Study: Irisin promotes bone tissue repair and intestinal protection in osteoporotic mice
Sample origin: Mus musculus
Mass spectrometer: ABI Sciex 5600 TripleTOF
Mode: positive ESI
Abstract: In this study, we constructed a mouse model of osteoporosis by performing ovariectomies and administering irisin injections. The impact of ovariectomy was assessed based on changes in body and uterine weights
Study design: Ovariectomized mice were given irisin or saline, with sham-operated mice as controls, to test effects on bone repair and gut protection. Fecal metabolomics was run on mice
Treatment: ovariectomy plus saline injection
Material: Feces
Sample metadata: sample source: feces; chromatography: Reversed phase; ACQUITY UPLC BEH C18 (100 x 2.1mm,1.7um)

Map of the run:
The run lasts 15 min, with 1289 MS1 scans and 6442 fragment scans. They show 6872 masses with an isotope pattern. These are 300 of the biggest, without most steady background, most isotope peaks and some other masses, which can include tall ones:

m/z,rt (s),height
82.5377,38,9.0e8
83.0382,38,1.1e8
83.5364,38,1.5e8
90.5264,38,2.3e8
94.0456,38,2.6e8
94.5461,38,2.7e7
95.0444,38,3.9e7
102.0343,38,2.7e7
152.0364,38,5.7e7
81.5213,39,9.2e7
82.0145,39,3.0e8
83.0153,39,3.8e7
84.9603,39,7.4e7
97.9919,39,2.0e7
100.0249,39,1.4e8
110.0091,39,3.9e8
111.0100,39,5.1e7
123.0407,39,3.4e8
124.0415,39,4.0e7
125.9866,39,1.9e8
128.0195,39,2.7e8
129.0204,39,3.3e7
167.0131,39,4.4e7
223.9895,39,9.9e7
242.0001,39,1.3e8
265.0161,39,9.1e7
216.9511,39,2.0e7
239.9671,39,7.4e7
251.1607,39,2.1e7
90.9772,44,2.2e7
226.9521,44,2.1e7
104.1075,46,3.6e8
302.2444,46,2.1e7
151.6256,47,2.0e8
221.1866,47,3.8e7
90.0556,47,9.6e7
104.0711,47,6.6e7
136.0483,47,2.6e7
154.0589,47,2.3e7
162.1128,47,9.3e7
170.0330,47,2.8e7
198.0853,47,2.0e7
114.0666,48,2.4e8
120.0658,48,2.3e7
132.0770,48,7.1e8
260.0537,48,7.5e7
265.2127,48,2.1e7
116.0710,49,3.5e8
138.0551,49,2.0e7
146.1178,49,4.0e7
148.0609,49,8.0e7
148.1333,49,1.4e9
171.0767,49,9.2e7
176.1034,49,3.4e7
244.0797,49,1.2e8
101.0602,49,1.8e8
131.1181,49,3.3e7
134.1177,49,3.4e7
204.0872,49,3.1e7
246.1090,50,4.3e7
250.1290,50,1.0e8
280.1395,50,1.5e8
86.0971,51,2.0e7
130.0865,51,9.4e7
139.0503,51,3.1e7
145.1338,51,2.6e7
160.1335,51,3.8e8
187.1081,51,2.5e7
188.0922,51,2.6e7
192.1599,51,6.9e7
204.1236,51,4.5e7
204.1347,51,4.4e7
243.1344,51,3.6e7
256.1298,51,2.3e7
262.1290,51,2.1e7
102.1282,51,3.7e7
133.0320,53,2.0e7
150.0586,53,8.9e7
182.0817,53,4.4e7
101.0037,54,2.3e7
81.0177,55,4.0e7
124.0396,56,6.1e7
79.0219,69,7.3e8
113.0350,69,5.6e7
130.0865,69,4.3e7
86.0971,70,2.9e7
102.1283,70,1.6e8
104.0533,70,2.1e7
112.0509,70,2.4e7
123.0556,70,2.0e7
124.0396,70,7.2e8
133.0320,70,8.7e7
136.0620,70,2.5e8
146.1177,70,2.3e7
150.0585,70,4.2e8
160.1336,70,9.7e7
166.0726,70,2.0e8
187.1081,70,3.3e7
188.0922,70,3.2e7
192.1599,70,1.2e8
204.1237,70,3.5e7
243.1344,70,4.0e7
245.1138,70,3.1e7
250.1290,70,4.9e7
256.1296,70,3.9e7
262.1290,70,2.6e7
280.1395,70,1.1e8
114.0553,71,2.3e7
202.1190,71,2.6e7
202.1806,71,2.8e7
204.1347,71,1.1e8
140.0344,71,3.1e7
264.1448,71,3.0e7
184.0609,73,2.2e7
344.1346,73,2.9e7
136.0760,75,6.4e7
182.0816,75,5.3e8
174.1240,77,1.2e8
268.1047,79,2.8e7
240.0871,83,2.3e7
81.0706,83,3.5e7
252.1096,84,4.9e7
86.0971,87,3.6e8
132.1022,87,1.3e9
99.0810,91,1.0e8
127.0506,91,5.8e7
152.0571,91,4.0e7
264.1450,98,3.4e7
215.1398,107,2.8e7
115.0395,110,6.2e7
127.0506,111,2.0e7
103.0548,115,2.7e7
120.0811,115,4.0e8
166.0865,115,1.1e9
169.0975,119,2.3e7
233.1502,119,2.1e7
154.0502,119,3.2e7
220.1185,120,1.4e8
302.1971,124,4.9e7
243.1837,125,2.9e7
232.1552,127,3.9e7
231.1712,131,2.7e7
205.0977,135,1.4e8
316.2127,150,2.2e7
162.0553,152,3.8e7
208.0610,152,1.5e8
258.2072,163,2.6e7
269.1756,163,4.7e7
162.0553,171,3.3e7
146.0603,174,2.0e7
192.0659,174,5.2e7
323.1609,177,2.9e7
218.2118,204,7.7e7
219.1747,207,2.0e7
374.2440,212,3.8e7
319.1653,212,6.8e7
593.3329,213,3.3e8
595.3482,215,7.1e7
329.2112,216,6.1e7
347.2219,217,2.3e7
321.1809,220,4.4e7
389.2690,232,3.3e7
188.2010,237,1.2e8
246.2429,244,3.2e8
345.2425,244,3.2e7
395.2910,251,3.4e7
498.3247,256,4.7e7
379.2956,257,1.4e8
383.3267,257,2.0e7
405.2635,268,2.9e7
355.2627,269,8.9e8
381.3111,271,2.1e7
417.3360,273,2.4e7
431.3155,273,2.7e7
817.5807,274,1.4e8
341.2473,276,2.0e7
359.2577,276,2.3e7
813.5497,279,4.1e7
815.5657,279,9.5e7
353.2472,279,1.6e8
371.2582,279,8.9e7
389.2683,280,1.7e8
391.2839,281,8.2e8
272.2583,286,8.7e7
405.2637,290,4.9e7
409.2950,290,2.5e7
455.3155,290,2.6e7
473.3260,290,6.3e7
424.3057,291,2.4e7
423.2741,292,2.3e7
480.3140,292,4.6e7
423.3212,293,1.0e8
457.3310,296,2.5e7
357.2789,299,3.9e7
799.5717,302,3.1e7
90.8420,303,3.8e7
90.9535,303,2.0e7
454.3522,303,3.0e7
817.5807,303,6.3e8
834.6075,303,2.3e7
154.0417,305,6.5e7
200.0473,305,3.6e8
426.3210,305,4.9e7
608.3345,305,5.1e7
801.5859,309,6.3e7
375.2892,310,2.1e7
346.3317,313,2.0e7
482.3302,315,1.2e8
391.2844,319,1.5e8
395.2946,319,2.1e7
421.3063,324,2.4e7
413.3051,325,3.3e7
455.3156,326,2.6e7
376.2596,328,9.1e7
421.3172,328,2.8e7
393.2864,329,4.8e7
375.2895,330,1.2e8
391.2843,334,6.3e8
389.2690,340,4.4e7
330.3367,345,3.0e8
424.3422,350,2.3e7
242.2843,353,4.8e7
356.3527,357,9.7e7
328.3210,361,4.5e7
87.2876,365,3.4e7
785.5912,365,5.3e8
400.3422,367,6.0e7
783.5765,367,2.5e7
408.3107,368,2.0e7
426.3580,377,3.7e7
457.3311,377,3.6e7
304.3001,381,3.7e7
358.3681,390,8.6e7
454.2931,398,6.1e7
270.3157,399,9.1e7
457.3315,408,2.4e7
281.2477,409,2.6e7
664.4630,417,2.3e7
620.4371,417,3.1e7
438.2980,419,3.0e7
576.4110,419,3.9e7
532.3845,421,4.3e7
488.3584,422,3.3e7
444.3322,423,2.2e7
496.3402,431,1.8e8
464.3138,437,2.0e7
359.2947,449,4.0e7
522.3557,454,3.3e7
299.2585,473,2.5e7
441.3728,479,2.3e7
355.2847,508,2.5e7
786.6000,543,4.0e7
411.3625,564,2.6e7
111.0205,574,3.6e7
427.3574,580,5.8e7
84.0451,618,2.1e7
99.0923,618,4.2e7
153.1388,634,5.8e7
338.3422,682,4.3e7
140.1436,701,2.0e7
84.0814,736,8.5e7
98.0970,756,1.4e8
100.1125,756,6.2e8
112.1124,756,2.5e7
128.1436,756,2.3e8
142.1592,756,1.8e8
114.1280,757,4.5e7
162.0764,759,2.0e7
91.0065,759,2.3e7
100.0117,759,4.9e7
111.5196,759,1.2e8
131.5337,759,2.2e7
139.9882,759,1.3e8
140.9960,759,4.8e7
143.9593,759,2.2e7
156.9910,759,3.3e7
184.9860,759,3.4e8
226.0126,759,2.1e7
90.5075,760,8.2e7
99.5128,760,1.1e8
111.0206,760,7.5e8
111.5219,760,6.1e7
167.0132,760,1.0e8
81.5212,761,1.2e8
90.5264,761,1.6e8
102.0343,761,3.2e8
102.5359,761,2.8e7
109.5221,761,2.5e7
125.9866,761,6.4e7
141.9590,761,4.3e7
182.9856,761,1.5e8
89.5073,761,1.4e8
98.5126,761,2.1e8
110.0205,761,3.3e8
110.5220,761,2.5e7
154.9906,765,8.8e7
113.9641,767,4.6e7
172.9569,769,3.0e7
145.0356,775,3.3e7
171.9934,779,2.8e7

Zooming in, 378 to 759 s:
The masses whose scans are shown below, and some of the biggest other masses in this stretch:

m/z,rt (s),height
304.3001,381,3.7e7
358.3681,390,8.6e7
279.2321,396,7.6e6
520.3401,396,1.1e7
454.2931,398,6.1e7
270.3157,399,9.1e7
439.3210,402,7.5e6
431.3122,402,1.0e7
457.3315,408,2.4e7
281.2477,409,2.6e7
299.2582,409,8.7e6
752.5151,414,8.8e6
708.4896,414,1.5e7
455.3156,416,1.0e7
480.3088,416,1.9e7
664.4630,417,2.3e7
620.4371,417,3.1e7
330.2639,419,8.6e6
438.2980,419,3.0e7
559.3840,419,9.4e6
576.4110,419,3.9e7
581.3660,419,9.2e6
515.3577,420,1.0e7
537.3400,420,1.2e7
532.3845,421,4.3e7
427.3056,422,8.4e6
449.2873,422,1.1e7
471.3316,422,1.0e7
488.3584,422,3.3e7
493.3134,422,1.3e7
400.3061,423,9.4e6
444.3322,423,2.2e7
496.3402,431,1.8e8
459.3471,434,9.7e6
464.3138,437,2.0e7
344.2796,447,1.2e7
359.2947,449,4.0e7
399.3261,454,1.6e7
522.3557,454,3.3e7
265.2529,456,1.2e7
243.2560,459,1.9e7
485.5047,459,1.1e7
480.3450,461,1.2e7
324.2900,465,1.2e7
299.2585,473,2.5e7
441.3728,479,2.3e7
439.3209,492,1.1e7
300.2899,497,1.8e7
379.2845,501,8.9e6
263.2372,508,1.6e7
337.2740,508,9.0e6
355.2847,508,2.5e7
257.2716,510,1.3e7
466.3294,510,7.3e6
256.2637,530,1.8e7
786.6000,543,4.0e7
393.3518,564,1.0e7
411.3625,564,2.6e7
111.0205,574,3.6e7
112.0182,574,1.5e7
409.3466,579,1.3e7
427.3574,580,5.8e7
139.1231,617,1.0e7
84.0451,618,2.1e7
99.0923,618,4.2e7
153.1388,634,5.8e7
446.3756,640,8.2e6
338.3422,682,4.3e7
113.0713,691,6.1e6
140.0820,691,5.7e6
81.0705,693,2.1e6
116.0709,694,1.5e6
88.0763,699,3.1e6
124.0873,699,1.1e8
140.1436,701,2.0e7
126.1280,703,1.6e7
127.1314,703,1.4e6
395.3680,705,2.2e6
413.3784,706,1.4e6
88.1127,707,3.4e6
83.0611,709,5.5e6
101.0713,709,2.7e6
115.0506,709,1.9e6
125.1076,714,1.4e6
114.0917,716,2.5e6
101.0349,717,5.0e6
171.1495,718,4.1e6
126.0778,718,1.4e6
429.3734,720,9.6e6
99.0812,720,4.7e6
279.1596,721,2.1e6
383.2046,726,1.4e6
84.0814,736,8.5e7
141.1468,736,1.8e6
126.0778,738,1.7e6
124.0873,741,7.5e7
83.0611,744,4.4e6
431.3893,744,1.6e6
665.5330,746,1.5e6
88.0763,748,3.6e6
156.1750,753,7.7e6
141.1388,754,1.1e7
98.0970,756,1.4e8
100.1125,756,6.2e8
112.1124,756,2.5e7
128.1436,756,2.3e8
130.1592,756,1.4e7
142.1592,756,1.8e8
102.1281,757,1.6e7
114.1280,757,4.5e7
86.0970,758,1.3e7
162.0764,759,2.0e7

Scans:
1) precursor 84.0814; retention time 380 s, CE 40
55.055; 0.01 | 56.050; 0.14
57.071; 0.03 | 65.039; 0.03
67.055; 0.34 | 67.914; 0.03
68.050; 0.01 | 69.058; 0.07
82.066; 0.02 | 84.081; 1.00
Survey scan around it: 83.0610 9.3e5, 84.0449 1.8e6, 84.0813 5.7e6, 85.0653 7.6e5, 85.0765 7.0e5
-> Ion C5H10N+, likely [M+H]+ of C5H9N; structure open.
Fragment ions: m/z 56.050 C3H6N+; m/z 57.071 C4H9+; m/z 67.055 C5H7+; m/z 84.081 C5H10N+ precursor

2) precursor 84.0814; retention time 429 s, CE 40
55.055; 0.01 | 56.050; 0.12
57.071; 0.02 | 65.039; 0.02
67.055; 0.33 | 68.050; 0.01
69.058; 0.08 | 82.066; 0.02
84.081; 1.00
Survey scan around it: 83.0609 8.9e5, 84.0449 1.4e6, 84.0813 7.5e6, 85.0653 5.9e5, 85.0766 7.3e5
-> Ion C5H10N+, likely [M+H]+ of C5H9N; structure open.
Fragment ions: m/z 56.050 C3H6N+; m/z 57.071 C4H9+; m/z 67.055 C5H7+; m/z 84.081 C5H10N+ precursor

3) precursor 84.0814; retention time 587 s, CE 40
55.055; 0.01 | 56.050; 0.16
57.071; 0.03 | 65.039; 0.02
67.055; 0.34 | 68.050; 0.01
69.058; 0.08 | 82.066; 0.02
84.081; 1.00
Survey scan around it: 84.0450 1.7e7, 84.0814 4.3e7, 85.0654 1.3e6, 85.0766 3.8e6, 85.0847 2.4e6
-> Ion C5H10N+, likely [M+H]+ of C5H9N; structure open.
Fragment ions: m/z 56.050 C3H6N+; m/z 57.071 C4H9+; m/z 67.055 C5H7+; m/z 84.081 C5H10N+ precursor

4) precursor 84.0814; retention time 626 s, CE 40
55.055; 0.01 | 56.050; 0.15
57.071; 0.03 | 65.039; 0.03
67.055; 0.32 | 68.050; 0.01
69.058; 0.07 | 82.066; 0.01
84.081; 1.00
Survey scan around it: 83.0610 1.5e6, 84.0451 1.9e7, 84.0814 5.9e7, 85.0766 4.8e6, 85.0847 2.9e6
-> Ion C5H10N+, likely [M+H]+ of C5H9N; structure open.
Fragment ions: m/z 56.050 C3H6N+; m/z 57.071 C4H9+; m/z 67.055 C5H7+; m/z 84.081 C5H10N+ precursor

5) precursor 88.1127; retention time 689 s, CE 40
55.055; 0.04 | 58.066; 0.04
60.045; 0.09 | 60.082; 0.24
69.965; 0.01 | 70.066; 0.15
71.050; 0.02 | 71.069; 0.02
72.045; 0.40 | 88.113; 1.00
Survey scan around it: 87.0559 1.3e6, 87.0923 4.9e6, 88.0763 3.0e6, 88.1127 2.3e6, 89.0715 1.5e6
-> Best ion formula, uncertain: C5H14N+. This spectrum alone may not be enough to confirm it. The spectrum may be mixed.

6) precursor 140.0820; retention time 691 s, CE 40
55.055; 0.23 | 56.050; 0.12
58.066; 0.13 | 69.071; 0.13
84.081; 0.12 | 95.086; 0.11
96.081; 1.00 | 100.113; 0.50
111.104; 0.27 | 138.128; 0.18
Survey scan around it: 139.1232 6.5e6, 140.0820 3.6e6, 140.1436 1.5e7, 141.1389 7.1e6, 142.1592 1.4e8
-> Ion formula C6H10N3O+; adduct and structure open. The spectrum may be mixed.

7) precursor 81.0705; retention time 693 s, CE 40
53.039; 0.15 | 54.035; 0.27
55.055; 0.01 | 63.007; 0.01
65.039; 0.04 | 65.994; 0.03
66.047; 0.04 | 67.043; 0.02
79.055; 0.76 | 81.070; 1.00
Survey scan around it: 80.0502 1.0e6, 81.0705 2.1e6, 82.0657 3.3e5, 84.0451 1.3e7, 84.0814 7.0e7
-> Ion formula C6H9+; adduct and structure open.

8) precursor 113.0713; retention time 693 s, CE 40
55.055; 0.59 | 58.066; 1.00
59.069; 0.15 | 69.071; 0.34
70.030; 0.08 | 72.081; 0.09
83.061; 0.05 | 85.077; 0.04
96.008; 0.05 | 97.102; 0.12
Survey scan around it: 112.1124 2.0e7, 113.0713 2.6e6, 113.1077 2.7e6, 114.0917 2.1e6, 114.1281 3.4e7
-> Best ion formula, uncertain: C5H9N2O+. This spectrum alone may not be enough to confirm it. The spectrum may be mixed.
Fragment ions: m/z 55.055 C4H7+; m/z 58.066 C3H8N+; m/z 70.030 C3H4NO+; m/z 83.061 C4H7N2+; m/z 85.077 C4H9N2+

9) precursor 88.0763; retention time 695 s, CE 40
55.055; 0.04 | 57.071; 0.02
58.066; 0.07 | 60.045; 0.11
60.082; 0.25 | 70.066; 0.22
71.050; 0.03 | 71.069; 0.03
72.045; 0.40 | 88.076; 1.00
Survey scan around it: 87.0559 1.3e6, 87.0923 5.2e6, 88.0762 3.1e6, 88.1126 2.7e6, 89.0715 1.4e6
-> Ion C4H10NO+, likely [M+H]+ of C4H9NO; structure open.
Fragment ions: m/z 58.066 C3H8N+; m/z 60.045 C2H6NO+; m/z 60.082 C3H10N+; m/z 70.066 C4H8N+; m/z 71.050 C4H7O+; m/z 72.045 C3H6NO+; m/z 88.076 C4H10NO+ precursor
Ranked candidates for C4H9NO [M+H]+: Dimethylacetamide, CC(=O)N(C)C (0.17); Isobutyramide, CC(C)C(N)=O (0.13); Butyramide, CCCC(N)=O (0.07); 2-methylazetidin-2-ol, CC1(O)CCN1 (0.06); 2-amino-2-methylcyclopropan-1-ol, CC1(N)CC1O (0.04); none of these (0.53)

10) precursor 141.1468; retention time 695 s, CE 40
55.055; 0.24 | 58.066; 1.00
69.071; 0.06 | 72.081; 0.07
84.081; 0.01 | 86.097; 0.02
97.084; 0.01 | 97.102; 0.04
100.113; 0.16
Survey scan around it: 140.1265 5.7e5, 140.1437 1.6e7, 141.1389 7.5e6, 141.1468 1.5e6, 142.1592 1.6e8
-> Ion formula C9H18N+; adduct and structure open. What was isolated is the M+1 isotope of that ion. The spectrum may be mixed.

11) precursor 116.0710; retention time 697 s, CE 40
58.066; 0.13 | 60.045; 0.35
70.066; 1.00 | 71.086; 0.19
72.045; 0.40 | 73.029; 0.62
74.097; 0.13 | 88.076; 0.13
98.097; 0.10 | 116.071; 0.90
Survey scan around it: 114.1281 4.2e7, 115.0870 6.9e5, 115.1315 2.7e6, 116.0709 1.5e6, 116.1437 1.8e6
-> Ion C5H10NO2+, likely [M+H]+ of C5H9NO2; structure open. The spectrum may be mixed.
Fragment ions: m/z 58.066 C3H8N+; m/z 60.045 C2H6NO+; m/z 70.066 C4H8N+; m/z 72.045 C3H6NO+; m/z 73.029 C3H5O2+; m/z 88.076 C4H10NO+; m/z 116.071 C5H10NO2+ precursor
Ranked candidates for C5H9NO2 [M+H]+: Proline, O=C(O)C1CCCN1 (0.10); N-(3-oxo-propylidenyl)-ethanolamine, O=CCC=NCCO (0.05); N-ethenyl-N-(2-hydroxyethyl)formamide, C=CN(C=O)CCO (0.05); 1-(aziridin-1-yl)ethyl formate, CC(OC=O)N1CC1 (0.03); none of these (0.77)

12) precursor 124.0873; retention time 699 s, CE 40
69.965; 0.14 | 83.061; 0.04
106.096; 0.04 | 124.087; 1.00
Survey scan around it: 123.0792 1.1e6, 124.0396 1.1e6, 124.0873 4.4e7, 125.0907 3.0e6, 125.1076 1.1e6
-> Ion formula C6H10N3+; adduct and structure open. This scan alone may not settle the call.

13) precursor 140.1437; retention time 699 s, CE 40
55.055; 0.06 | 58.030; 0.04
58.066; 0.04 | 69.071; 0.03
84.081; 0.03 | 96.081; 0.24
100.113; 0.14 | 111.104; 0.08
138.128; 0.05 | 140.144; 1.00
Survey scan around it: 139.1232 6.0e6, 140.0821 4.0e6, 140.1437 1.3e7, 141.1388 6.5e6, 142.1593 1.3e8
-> Ion formula C9H18N+; adduct and structure open.
Fragment ions: m/z 55.055 C4H7+; m/z 58.066 C3H8N+; m/z 69.071 C5H9+; m/z 84.081 C5H10N+; m/z 96.081 C6H10N+; m/z 100.113 C6H14N+; m/z 140.144 C9H18N+ precursor

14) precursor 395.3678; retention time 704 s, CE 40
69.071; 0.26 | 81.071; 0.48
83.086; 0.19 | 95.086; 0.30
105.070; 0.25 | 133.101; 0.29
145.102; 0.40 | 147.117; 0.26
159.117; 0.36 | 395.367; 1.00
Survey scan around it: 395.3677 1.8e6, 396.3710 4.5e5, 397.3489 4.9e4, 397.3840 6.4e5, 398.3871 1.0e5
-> Ion C29H47+, likely [M+H-2H2O]+ of C29H50O2; structure open. Likely class: Steroids and steroid derivatives.
Fragment ions: m/z 69.071 C5H9+; m/z 81.071 C6H9+; m/z 83.086 C6H11+; m/z 95.086 C7H11+; m/z 105.070 C8H9+; m/z 133.101 C10H13+; m/z 145.102 C11H13+; m/z 147.117 C11H15+; m/z 159.117 C12H15+; m/z 395.367 C29H47+ precursor

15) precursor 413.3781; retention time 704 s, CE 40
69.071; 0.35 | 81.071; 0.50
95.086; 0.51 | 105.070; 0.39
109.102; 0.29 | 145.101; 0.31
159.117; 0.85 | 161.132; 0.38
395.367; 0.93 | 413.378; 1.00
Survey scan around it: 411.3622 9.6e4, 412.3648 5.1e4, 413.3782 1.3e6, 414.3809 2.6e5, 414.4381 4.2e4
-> Ion formula C29H49O+; adduct and structure open.
Fragment ions: m/z 69.071 C5H9+; m/z 81.071 C6H9+; m/z 95.086 C7H11+; m/z 105.070 C8H9+; m/z 109.102 C8H13+; m/z 145.101 C11H13+; m/z 159.117 C12H15+; m/z 161.132 C12H17+; m/z 413.378 C29H49O+ precursor

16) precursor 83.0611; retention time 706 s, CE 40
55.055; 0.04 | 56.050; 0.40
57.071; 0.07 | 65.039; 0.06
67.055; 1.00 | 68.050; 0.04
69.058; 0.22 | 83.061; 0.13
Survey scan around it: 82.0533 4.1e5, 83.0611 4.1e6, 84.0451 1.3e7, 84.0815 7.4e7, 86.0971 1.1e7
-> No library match. No formula scored well. Neutral losses: HCN to 56.050. Low-mass fragments fit 56.050 C3H6N+.

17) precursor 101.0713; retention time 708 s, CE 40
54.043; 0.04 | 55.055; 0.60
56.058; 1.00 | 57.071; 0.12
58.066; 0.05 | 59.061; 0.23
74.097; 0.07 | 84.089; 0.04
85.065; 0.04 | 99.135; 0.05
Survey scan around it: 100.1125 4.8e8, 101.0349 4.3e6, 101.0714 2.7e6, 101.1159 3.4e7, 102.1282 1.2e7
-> Ion C4H9N2O+, likely [M+H]+ of C4H8N2O; structure open. The spectrum may be mixed.

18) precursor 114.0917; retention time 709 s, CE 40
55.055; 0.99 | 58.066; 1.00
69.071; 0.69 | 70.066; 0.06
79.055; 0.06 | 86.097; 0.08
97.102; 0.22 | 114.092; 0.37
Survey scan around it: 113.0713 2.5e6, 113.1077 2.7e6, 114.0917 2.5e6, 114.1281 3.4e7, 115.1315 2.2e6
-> Likely Caprolactam, OC1=NCCCCC1 (C6H11NO, [M+H]+). The spectrum may be mixed.
Fragment ions: m/z 55.055 C4H7+; m/z 58.066 C3H8N+; m/z 69.071 C5H9+; m/z 70.066 C4H8N+; m/z 79.055 C6H7+; m/z 86.097 C5H12N+; m/z 114.092 C6H12NO+ precursor
Ranked candidates for C6H11NO [M+H]+: Caprolactam, OC1=NCCCCC1 (0.77); none of these (0.23)

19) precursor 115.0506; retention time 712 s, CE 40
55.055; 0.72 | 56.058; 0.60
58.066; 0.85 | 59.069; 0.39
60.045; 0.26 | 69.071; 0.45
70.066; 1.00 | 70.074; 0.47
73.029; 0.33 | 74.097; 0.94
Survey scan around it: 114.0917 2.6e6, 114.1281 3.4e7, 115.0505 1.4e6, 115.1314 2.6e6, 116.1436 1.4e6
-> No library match. No formula scored well. Low-mass fragments fit 73.029 C3H5O2+, 60.045 C2H6NO+. The spectrum may be mixed.

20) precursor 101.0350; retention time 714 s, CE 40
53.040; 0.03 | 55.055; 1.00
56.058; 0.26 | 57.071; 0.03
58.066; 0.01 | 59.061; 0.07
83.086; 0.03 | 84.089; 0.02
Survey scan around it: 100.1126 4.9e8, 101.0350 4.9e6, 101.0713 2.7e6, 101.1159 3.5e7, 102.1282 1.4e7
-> Best ion formula, uncertain: C3H5N2O2+. The spectrum may be mixed.

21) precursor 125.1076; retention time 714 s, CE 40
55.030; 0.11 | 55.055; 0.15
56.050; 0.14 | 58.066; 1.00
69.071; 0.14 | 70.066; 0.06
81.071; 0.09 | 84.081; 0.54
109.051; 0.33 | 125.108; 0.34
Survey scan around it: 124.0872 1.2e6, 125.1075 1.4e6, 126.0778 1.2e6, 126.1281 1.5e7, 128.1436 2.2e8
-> Ion formula C7H13N2+; adduct and structure open.
Fragment ions: m/z 55.030 C2H3N2+; m/z 55.055 C4H7+; m/z 56.050 C3H6N+; m/z 58.066 C3H8N+; m/z 69.071 C5H9+; m/z 70.066 C4H8N+; m/z 81.071 C6H9+; m/z 84.081 C5H10N+; m/z 125.108 C7H13N2+ precursor

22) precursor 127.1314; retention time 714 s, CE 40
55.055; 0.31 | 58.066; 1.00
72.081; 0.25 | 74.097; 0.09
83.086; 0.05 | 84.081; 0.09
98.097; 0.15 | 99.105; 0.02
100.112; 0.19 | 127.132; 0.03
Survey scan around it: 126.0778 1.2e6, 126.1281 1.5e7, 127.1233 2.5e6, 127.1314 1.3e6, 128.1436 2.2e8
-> Best ion formula, uncertain: C8H16N+. What was isolated is the M+1 isotope of that ion. The spectrum may be mixed.

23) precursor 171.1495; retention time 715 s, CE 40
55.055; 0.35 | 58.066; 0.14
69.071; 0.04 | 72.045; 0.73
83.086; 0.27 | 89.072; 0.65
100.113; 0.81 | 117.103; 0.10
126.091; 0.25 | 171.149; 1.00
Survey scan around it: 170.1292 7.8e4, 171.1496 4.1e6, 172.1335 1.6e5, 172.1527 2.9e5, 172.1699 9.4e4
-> Ion C9H19N2O+, likely [M+H]+ of C9H18N2O; structure open.
Fragment ions: m/z 55.055 C4H7+; m/z 58.066 C3H8N+; m/z 69.071 C5H9+; m/z 72.045 C3H6NO+; m/z 83.086 C6H11+; m/z 89.072 C3H9N2O+; m/z 100.113 C6H14N+; m/z 117.103 C5H13N2O+; m/z 126.091 C7H12NO+; m/z 171.149 C9H19N2O+ precursor

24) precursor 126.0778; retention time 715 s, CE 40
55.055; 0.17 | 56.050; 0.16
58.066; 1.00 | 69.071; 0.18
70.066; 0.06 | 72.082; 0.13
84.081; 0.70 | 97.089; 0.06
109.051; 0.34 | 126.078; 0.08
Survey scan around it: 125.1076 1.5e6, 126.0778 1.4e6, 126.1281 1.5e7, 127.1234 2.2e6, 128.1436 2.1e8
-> Ion C4H8N5+, likely [M+H]+ of C4H7N5; structure open. The spectrum may be mixed.
Fragment ions: m/z 109.051 C4H5N4+; m/z 126.078 C4H8N5+ precursor
Ranked candidates for C4H7N5 [M+H]+: 2-(1H-imidazol-5-yl)guanidine, NC(N)=Nc1cnc[nH]1 (0.16); 2,4,6-Triaminopyrimidine, Nc1cc(N)nc(N)n1 (0.10); 4-amino-1H-imidazole-5-carboximidamide, N=C(N)c1[nH]cnc1N (0.04); none of these (0.70)

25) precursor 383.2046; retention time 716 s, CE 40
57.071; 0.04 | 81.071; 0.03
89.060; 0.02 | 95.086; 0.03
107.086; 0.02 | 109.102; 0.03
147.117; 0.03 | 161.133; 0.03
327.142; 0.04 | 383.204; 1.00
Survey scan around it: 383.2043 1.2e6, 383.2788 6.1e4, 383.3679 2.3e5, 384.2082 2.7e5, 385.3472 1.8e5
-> Best ion formula, uncertain: C16H27N6O5+. This spectrum alone may not be enough to confirm it.
Fragment ions: m/z 57.071 C4H9+; m/z 81.071 C6H9+; m/z 89.060 C4H9O2+; m/z 95.086 C7H11+; m/z 107.086 C8H11+; m/z 109.102 C8H13+; m/z 147.117 C11H15+; m/z 161.133 C12H17+; m/z 327.142 C12H19N6O5+; m/z 383.204 C16H27N6O5+ precursor

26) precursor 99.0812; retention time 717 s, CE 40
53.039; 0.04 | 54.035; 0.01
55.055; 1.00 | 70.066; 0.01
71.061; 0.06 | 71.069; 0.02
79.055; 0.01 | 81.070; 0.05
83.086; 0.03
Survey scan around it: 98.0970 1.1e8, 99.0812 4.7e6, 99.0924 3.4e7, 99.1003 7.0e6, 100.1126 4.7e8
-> Ion C6H11O+, likely [M+H]+ of C6H10O; structure open. The spectrum may be mixed.
Fragment ions: m/z 55.055 C4H7+; m/z 81.070 C6H9+
Ranked candidates for C6H10O [M+H]+: Mesityl oxide, CC(=O)C=C(C)C (0.41); 2-Methyl-2-pentenal, CCC=C(C)C=O (0.05); 4-Methyl-2-pentenal, CC(C)C=CC=O (0.03); none of these (0.51)

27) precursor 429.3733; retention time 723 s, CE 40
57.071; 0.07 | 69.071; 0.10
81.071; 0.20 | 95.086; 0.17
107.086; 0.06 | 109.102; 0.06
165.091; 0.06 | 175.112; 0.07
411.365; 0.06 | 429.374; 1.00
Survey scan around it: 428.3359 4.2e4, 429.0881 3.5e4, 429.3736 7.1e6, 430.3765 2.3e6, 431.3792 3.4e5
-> Ion C29H49O2+, likely [M+H]+ of C29H48O2; structure open.
Fragment ions: m/z 57.071 C4H9+; m/z 69.071 C5H9+; m/z 81.071 C6H9+; m/z 95.086 C7H11+; m/z 107.086 C8H11+; m/z 109.102 C8H13+; m/z 165.091 C10H13O2+; m/z 175.112 C12H15O+; m/z 411.365 C29H47O+; m/z 429.374 C29H49O2+ precursor
Ranked candidates for C29H48O2 [M+H]+: CCC(CCC(C)C1CCC2C3C(=O)C=C4CC(O)CCC4(C)C3CCC12C)C(C)C (0.46); Stigmastane-3,6-dione, CCC(CCC(C)C1CCC2C3CC(=O)C4CC(=O)CCC4(C)C3CCC12C)C(C)C (0.08); CCC(CCC(C)C1CCC2C3C(C=O)=C4CC(O)CCC4(C)C3CCC12C)C(C)C (0.04); CCC(CCC(C)C1CCC2C3C(=O)C(=O)C4CCCCC4(C)C3CCC12C)C(C)C (0.03); none of these (0.39)

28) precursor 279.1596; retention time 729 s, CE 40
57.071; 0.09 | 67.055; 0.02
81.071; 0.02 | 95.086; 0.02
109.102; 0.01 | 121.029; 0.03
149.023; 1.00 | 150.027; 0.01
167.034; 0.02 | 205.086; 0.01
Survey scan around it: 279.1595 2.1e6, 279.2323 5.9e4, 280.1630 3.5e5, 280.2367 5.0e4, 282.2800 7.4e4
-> Ion formula C16H23O4+; adduct and structure open.
Fragment ions: m/z 57.071 C4H9+; m/z 149.023 C8H5O3+

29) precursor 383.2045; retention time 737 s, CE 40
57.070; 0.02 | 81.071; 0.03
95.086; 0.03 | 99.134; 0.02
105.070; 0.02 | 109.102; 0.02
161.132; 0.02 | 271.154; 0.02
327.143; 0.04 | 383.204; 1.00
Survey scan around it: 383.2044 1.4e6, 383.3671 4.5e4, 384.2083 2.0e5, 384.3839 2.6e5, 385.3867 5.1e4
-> Best ion formula, uncertain: C16H27N6O5+. This spectrum alone may not be enough to confirm it.
Fragment ions: m/z 57.070 C4H9+; m/z 81.071 C6H9+; m/z 95.086 C7H11+; m/z 105.070 C8H9+; m/z 109.102 C8H13+; m/z 161.132 C12H17+; m/z 327.143 C12H19N6O5+; m/z 383.204 C16H27N6O5+ precursor

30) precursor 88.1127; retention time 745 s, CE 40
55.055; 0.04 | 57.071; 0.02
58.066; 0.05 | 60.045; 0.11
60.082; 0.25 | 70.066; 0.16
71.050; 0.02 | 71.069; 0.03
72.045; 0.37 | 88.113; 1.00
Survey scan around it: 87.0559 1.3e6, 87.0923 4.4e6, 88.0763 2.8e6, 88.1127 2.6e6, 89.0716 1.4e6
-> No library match. No formula scored well. Neutral losses: C2H4 to 60.082. Low-mass fragments fit 60.082 C3H10N+, 58.066 C3H8N+, 57.071 C4H9+. The spectrum may be mixed.

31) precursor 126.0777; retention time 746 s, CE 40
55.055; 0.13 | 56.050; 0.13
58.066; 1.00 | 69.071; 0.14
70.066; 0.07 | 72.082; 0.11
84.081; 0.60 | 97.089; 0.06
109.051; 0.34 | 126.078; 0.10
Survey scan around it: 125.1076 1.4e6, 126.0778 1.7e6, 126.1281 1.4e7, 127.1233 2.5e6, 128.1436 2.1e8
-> Ion C4H8N5+, likely [M+H]+ of C4H7N5; structure open. The spectrum may be mixed.
Fragment ions: m/z 109.051 C4H5N4+; m/z 126.078 C4H8N5+ precursor
Ranked candidates for C4H7N5 [M+H]+: 2-(1H-imidazol-5-yl)guanidine, NC(N)=Nc1cnc[nH]1 (0.16); 2,4,6-Triaminopyrimidine, Nc1cc(N)nc(N)n1 (0.10); 4-amino-1H-imidazole-5-carboximidamide, N=C(N)c1[nH]cnc1N (0.04); none of these (0.70)

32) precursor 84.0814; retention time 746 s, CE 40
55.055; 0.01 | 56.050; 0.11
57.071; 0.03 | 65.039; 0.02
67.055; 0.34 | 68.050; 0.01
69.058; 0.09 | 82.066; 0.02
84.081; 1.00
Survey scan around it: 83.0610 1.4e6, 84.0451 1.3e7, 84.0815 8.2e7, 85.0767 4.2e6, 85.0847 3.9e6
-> Ion C5H10N+, likely [M+H]+ of C5H9N; structure open.
Fragment ions: m/z 56.050 C3H6N+; m/z 57.071 C4H9+; m/z 67.055 C5H7+; m/z 68.050 C4H6N+; m/z 84.081 C5H10N+ precursor

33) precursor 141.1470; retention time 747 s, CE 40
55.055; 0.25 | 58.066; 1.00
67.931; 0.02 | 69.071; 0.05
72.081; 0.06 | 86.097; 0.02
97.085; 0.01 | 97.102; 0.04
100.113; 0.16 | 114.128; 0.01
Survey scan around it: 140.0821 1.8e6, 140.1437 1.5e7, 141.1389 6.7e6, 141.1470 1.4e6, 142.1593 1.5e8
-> Ion formula C9H18N+; adduct and structure open. What was isolated is the M+1 isotope of that ion. The spectrum may be mixed.

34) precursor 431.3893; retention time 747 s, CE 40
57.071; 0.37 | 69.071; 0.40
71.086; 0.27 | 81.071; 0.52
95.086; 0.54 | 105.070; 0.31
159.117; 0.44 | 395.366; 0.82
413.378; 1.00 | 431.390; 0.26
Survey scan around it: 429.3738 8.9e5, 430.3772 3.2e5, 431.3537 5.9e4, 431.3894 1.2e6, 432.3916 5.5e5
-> Ion C29H51O2+, likely [M+H]+ of C29H50O2; structure open.
Fragment ions: m/z 57.071 C4H9+; m/z 69.071 C5H9+; m/z 71.086 C5H11+; m/z 81.071 C6H9+; m/z 95.086 C7H11+; m/z 105.070 C8H9+; m/z 159.117 C12H15+; m/z 413.378 C29H49O+; m/z 431.390 C29H51O2+ precursor
Ranked candidates for C29H50O2 [M+H]+: Stigmast-4-ene-3,6-diol, CCC(CCC(C)C1CCC2C3CC(O)C4=CC(O)CCC4(C)C3CCC12C)C(C)C (0.19); CCC(CCC(C)C1CCC2C3CC4OC45CC(O)CCC5(C)C3CCC12C)C(C)C (0.04); 24-Ethylcholest-14-ene-3,16-diol, CCC(CCC(C)C1C(O)C=C2C3CCC4CC(O)CCC4(C)C3CCC21C)C(C)C (0.04); none of these (0.73)

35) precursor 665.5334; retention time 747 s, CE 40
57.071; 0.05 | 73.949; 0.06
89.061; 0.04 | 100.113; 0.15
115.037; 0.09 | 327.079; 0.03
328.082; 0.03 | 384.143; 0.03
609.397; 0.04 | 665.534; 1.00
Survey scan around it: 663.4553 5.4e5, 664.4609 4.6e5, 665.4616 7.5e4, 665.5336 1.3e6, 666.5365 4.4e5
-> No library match. No formula scored well. Low-mass fragments fit 100.113 C6H14N+, 89.061 C4H9O2+, 57.071 C4H9+.

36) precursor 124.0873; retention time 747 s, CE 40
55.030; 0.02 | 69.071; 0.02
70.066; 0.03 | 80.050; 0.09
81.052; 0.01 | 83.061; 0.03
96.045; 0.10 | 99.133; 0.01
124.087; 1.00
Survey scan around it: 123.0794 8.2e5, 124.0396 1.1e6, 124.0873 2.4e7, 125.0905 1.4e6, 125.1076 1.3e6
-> Ion C6H10N3+, likely [M+H]+ of C6H9N3; structure open.
Fragment ions: m/z 55.030 C2H3N2+; m/z 69.071 C5H9+; m/z 70.066 C4H8N+; m/z 80.050 C5H6N+; m/z 83.061 C4H7N2+; m/z 124.087 C6H10N3+ precursor
Ranked candidates for C6H9N3 [M+H]+: 2-amino-4,6-dimethylpyrimidine, Cc1cc(C)nc(N)n1 (0.29); 2,5-dimethylpyrimidin-4-amine, Cc1ncc(C)c(N)n1 (0.12); 4,5-dimethylpyrimidin-2-amine, Cc1cnc(N)nc1C (0.07); none of these (0.52)

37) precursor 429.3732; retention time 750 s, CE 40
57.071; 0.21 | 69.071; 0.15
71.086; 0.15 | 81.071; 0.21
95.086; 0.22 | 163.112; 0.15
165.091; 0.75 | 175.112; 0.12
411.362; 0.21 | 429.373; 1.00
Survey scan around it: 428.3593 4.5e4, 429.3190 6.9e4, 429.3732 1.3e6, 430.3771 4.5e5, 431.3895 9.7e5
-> Ion formula C29H49O2+; adduct and structure open. Likely class: Prenol lipids. This scan alone may not settle the call.
Fragment ions: m/z 57.071 C4H9+; m/z 69.071 C5H9+; m/z 71.086 C5H11+; m/z 81.071 C6H9+; m/z 95.086 C7H11+; m/z 163.112 C11H15O+; m/z 165.091 C10H13O2+; m/z 175.112 C12H15O+; m/z 429.373 C29H49O2+ precursor
Ranked candidates: Cc1c(C)c2c(c(C)c1O)C=CC(C)(CCCC(C)CCCC(C)CCCC(C)C)O2 as [M+H]+ (0.11); Tocopherylquinone, CC1=C(C)C(=O)C(CCC(C)(O)CCCC(C)CCCC(C)CCCC(C)C)=C(C)C1=O as [M+H-H2O]+ (0.08); Cc1c(C)c2c(c(C)c1O)CCC(C)(CCCC(C)CCCC(C)CCCC(C)(C)O)O2 as [M+H-H2O]+ (0.04); 13-hydroxy-alpha-tocopherol, Cc1c(C)c2c(c(C)c1O)CCC(C)(CCCC(C)CCCC(C)CCCC(C)CO)O2 as [M+H-H2O]+ (0.03); none of these (0.74)

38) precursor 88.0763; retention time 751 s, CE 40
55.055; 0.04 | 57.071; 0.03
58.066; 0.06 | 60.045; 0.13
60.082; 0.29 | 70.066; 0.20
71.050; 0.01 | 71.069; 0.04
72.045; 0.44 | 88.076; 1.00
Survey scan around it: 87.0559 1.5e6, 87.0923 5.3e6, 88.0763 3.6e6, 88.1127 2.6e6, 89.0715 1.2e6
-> Ion C4H10NO+, likely [M+H]+ of C4H9NO; structure open.
Fragment ions: m/z 58.066 C3H8N+; m/z 60.045 C2H6NO+; m/z 60.082 C3H10N+; m/z 70.066 C4H8N+; m/z 72.045 C3H6NO+; m/z 88.076 C4H10NO+ precursor
Ranked candidates for C4H9NO [M+H]+: Dimethylacetamide, CC(=O)N(C)C (0.32); Isobutyramide, CC(C)C(N)=O (0.13); Butyramide, CCCC(N)=O (0.07); 2-methylazetidin-2-ol, CC1(O)CCN1 (0.06); 2-amino-2-methylcyclopropan-1-ol, CC1(N)CC1O (0.04); none of these (0.38)

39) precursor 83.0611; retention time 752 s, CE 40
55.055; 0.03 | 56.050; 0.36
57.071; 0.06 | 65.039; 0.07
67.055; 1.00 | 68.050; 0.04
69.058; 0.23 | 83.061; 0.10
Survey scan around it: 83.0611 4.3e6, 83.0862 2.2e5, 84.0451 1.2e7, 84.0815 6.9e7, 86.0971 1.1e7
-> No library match. No formula scored well. Neutral losses: HCN to 56.050. Low-mass fragments fit 56.050 C3H6N+.

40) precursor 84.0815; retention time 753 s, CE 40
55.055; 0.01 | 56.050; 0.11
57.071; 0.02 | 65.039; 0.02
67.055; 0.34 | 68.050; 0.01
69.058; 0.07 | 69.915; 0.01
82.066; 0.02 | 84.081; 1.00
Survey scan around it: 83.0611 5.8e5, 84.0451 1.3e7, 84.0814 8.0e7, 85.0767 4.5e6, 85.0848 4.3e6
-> Ion C5H10N+, likely [M+H]+ of C5H9N; structure open.
Fragment ions: m/z 56.050 C3H6N+; m/z 57.071 C4H9+; m/z 67.055 C5H7+; m/z 84.081 C5H10N+ precursor

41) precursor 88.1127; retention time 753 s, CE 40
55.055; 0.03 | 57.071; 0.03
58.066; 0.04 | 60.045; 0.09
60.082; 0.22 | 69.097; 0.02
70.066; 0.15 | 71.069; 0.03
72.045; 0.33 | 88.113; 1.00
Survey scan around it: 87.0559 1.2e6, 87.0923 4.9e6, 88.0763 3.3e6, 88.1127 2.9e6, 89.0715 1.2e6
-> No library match. No formula scored well. Neutral losses: C2H4 to 60.082. Low-mass fragments fit 60.082 C3H10N+, 58.066 C3H8N+, 57.071 C4H9+. The spectrum may be mixed.

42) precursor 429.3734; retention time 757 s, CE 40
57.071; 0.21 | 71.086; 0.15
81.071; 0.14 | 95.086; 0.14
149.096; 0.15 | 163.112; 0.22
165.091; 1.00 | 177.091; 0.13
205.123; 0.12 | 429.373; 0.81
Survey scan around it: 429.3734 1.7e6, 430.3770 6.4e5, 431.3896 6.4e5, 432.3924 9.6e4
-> Best ion formula, uncertain: C29H49O2+.
Fragment ions: m/z 57.071 C4H9+; m/z 71.086 C5H11+; m/z 81.071 C6H9+; m/z 95.086 C7H11+; m/z 149.096 C10H13O+; m/z 163.112 C11H15O+; m/z 165.091 C10H13O2+; m/z 177.091 C11H13O2+; m/z 205.123 C13H17O2+; m/z 429.373 C29H49O2+ precursor
Ranked candidates: Cc1c(C)c2c(c(C)c1O)C=CC(C)(CCCC(C)CCCC(C)CCCC(C)C)O2 as [M+H]+ (0.20); Tocopherylquinone, CC1=C(C)C(=O)C(CCC(C)(O)CCCC(C)CCCC(C)CCCC(C)C)=C(C)C1=O as [M+H-H2O]+ (0.06); Cc1c(C)c2c(c(C)c1O)CCC(C)(CCCC(C)CCCC(C)CCCC(C)(C)O)O2 as [M+H-H2O]+ (0.04); none of these (0.70)

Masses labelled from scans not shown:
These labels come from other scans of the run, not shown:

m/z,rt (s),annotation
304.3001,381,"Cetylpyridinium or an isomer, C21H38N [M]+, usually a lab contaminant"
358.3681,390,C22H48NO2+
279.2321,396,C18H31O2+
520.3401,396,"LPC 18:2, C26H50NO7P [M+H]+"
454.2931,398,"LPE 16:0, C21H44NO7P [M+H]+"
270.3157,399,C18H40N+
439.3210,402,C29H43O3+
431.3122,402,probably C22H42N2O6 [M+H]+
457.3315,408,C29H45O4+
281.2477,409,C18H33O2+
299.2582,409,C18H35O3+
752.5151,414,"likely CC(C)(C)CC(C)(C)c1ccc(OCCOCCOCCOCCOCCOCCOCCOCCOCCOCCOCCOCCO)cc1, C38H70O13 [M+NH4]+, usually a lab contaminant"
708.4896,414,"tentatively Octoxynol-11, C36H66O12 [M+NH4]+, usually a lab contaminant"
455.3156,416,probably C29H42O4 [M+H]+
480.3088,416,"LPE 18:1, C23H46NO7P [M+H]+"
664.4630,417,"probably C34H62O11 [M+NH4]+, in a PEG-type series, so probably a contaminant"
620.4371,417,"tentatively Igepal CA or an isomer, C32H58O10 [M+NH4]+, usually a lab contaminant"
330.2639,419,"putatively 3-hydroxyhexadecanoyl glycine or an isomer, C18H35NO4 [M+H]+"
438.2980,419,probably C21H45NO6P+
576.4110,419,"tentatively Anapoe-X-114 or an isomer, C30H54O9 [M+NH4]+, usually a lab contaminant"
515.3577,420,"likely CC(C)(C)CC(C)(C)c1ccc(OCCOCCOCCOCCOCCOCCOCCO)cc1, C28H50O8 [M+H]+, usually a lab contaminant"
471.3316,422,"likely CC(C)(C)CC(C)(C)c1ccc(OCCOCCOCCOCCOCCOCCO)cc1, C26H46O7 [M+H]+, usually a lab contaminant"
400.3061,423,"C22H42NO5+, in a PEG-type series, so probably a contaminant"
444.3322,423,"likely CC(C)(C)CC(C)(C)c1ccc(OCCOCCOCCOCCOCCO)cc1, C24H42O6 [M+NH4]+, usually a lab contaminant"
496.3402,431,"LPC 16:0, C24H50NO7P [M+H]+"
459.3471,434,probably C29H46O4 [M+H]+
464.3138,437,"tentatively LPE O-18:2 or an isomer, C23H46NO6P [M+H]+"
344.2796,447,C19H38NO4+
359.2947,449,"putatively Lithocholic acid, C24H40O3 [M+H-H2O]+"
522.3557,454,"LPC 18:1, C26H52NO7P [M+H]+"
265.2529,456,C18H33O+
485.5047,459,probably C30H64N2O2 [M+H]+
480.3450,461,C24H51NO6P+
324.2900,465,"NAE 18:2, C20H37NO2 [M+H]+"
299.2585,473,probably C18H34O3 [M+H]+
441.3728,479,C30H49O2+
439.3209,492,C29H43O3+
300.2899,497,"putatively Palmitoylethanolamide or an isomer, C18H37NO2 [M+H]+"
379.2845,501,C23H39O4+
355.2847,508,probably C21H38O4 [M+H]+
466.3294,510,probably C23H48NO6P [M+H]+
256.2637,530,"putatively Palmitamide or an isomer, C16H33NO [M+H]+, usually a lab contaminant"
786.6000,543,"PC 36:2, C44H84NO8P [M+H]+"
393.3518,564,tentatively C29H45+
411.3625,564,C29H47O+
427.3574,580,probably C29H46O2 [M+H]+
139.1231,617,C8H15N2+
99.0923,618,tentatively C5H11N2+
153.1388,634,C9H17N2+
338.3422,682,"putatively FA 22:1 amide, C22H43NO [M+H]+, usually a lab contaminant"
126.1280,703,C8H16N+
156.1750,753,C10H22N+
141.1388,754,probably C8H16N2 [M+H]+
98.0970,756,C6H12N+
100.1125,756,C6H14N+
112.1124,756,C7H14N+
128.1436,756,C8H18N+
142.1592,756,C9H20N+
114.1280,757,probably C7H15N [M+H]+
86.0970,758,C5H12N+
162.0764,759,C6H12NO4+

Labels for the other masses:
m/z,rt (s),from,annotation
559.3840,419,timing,"probably [M+H]+ of the molecule that gives 576.4110 (tentatively Anapoe-X-114 or an isomer), usually a lab contaminant"
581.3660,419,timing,"probably [M+Na]+ of the molecule that gives 576.4110 (tentatively Anapoe-X-114 or an isomer), usually a lab contaminant"
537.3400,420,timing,"probably [M+Na]+ of the molecule that gives 515.3577 (C28H50O8), usually a lab contaminant"
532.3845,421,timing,"probably [M+NH4]+ of the molecule that gives 515.3577 (C28H50O8), usually a lab contaminant"
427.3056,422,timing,"probably [M+H]+ of the molecule that gives 444.3322 (likely CC(C)(C)CC(C)(C)c1ccc(OCCOCCOCCOCCOCCO)cc1), usually a lab contaminant"
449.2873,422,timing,"probably [M+Na]+ of the molecule that gives 444.3322 (likely CC(C)(C)CC(C)(C)c1ccc(OCCOCCOCCOCCOCCO)cc1), usually a lab contaminant"
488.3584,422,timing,"probably [M+NH4]+ of the molecule that gives 471.3316 (C26H46O7), usually a lab contaminant"
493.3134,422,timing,"probably [M+Na]+ of the molecule that gives 471.3316 (C26H46O7), usually a lab contaminant"
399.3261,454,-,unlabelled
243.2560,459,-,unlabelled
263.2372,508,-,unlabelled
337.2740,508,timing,probably [M+H-H2O]+ of the molecule that gives 355.2847 (C21H38O4)
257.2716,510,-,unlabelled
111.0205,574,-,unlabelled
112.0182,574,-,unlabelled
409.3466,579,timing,probably [M+H-H2O]+ of the molecule that gives 427.3574 (C29H46O2)
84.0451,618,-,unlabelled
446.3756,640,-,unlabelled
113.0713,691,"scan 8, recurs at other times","tentatively C5H9N2O+ (the spectrum may be mixed) (perhaps background, or a peak's tail)"
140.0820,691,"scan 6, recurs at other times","probably C6H10N3O+ (the spectrum may be mixed) (perhaps background, or a peak's tail)"
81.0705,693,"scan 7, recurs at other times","probably C6H9+ (perhaps background, or a peak's tail)"
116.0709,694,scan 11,probably C5H9NO2 [M+H]+ (the spectrum may be mixed)
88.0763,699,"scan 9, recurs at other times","probably C4H9NO [M+H]+ (perhaps background, or a peak's tail)"
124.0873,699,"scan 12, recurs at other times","probably C6H10N3+ (perhaps background, or a peak's tail)"
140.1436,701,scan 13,C9H18N+
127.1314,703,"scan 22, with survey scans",probably an isotope peak of 126.1280
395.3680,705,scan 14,probably C29H50O2 [M+H-2H2O]+
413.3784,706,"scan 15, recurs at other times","C29H49O+ (perhaps background, or a peak's tail)"
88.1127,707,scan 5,tentatively C5H14N+ (the spectrum may be mixed)
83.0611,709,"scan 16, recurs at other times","unlabelled (perhaps background, or a peak's tail)"
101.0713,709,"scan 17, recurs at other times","probably C4H8N2O [M+H]+ (the spectrum may be mixed) (perhaps background, or a peak's tail)"
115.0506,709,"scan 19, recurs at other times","unlabelled (perhaps background, or a peak's tail)"
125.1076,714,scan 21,C7H13N2+
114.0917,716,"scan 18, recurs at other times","likely Caprolactam, C6H11NO [M+H]+ (the spectrum may be mixed), usually a lab contaminant (perhaps background, or a peak's tail)"
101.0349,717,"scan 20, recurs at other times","tentatively C3H5N2O2+ (the spectrum may be mixed) (perhaps background, or a peak's tail)"
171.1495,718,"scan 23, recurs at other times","probably C9H18N2O [M+H]+ (perhaps background, or a peak's tail)"
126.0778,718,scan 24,probably C4H7N5 [M+H]+ (the spectrum may be mixed)
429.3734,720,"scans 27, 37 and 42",probably C29H48O2 [M+H]+
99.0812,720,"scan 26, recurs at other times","probably C6H10O [M+H]+ (the spectrum may be mixed) (perhaps background, or a peak's tail)"
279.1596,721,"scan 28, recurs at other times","C16H23O4+ (perhaps background, or a peak's tail)"
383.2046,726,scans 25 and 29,tentatively C16H27N6O5+
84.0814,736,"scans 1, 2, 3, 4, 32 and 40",probably C5H9N [M+H]+
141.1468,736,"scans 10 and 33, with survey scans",probably an isotope peak of 140.1436
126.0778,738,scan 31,probably C4H7N5 [M+H]+ (the spectrum may be mixed)
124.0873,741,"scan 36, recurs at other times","probably C6H9N3 [M+H]+ (perhaps background, or a peak's tail)"
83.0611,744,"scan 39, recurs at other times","unlabelled (perhaps background, or a peak's tail)"
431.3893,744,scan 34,probably C29H50O2 [M+H]+
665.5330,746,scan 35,unlabelled
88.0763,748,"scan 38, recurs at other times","probably C4H9NO [M+H]+ (perhaps background, or a peak's tail)"
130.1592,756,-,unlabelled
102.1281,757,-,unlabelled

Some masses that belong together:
- At 419 s, 3 masses probably come from one molecule, tentatively Anapoe-X-114 or an isomer (C30H54O9), usually a lab contaminant: 576.4110 [M+NH4]+, 559.3840 [M+H]+ and 581.3660 [M+Na]+.
- At 420 s, 3 masses probably come from one molecule, likely CC(C)(C)CC(C)(C)c1ccc(OCCOCCOCCOCCOCCOCCOCCO)cc1 (C28H50O8), usually a lab contaminant: 515.3577 [M+H]+, 537.3400 [M+Na]+ and 532.3845 [M+NH4]+.
- At 422 s, 3 masses probably come from one molecule, likely CC(C)(C)CC(C)(C)c1ccc(OCCOCCOCCOCCOCCOCCO)cc1 (C26H46O7), usually a lab contaminant: 471.3316 [M+H]+, 493.3134 [M+Na]+ and 488.3584 [M+NH4]+.
- At 423 s, 3 masses probably come from one molecule, likely CC(C)(C)CC(C)(C)c1ccc(OCCOCCOCCOCCOCCO)cc1 (C24H42O6), usually a lab contaminant: 444.3322 [M+NH4]+, 427.3056 [M+H]+ and 449.2873 [M+Na]+.
- At 508 s, 2 masses probably come from one molecule, C21H38O4: 355.2847 [M+H]+ and 337.2740 [M+H-H2O]+.
- At 580 s, 2 masses probably come from one molecule, C29H46O2: 427.3574 [M+H]+ and 409.3466 [M+H-H2O]+.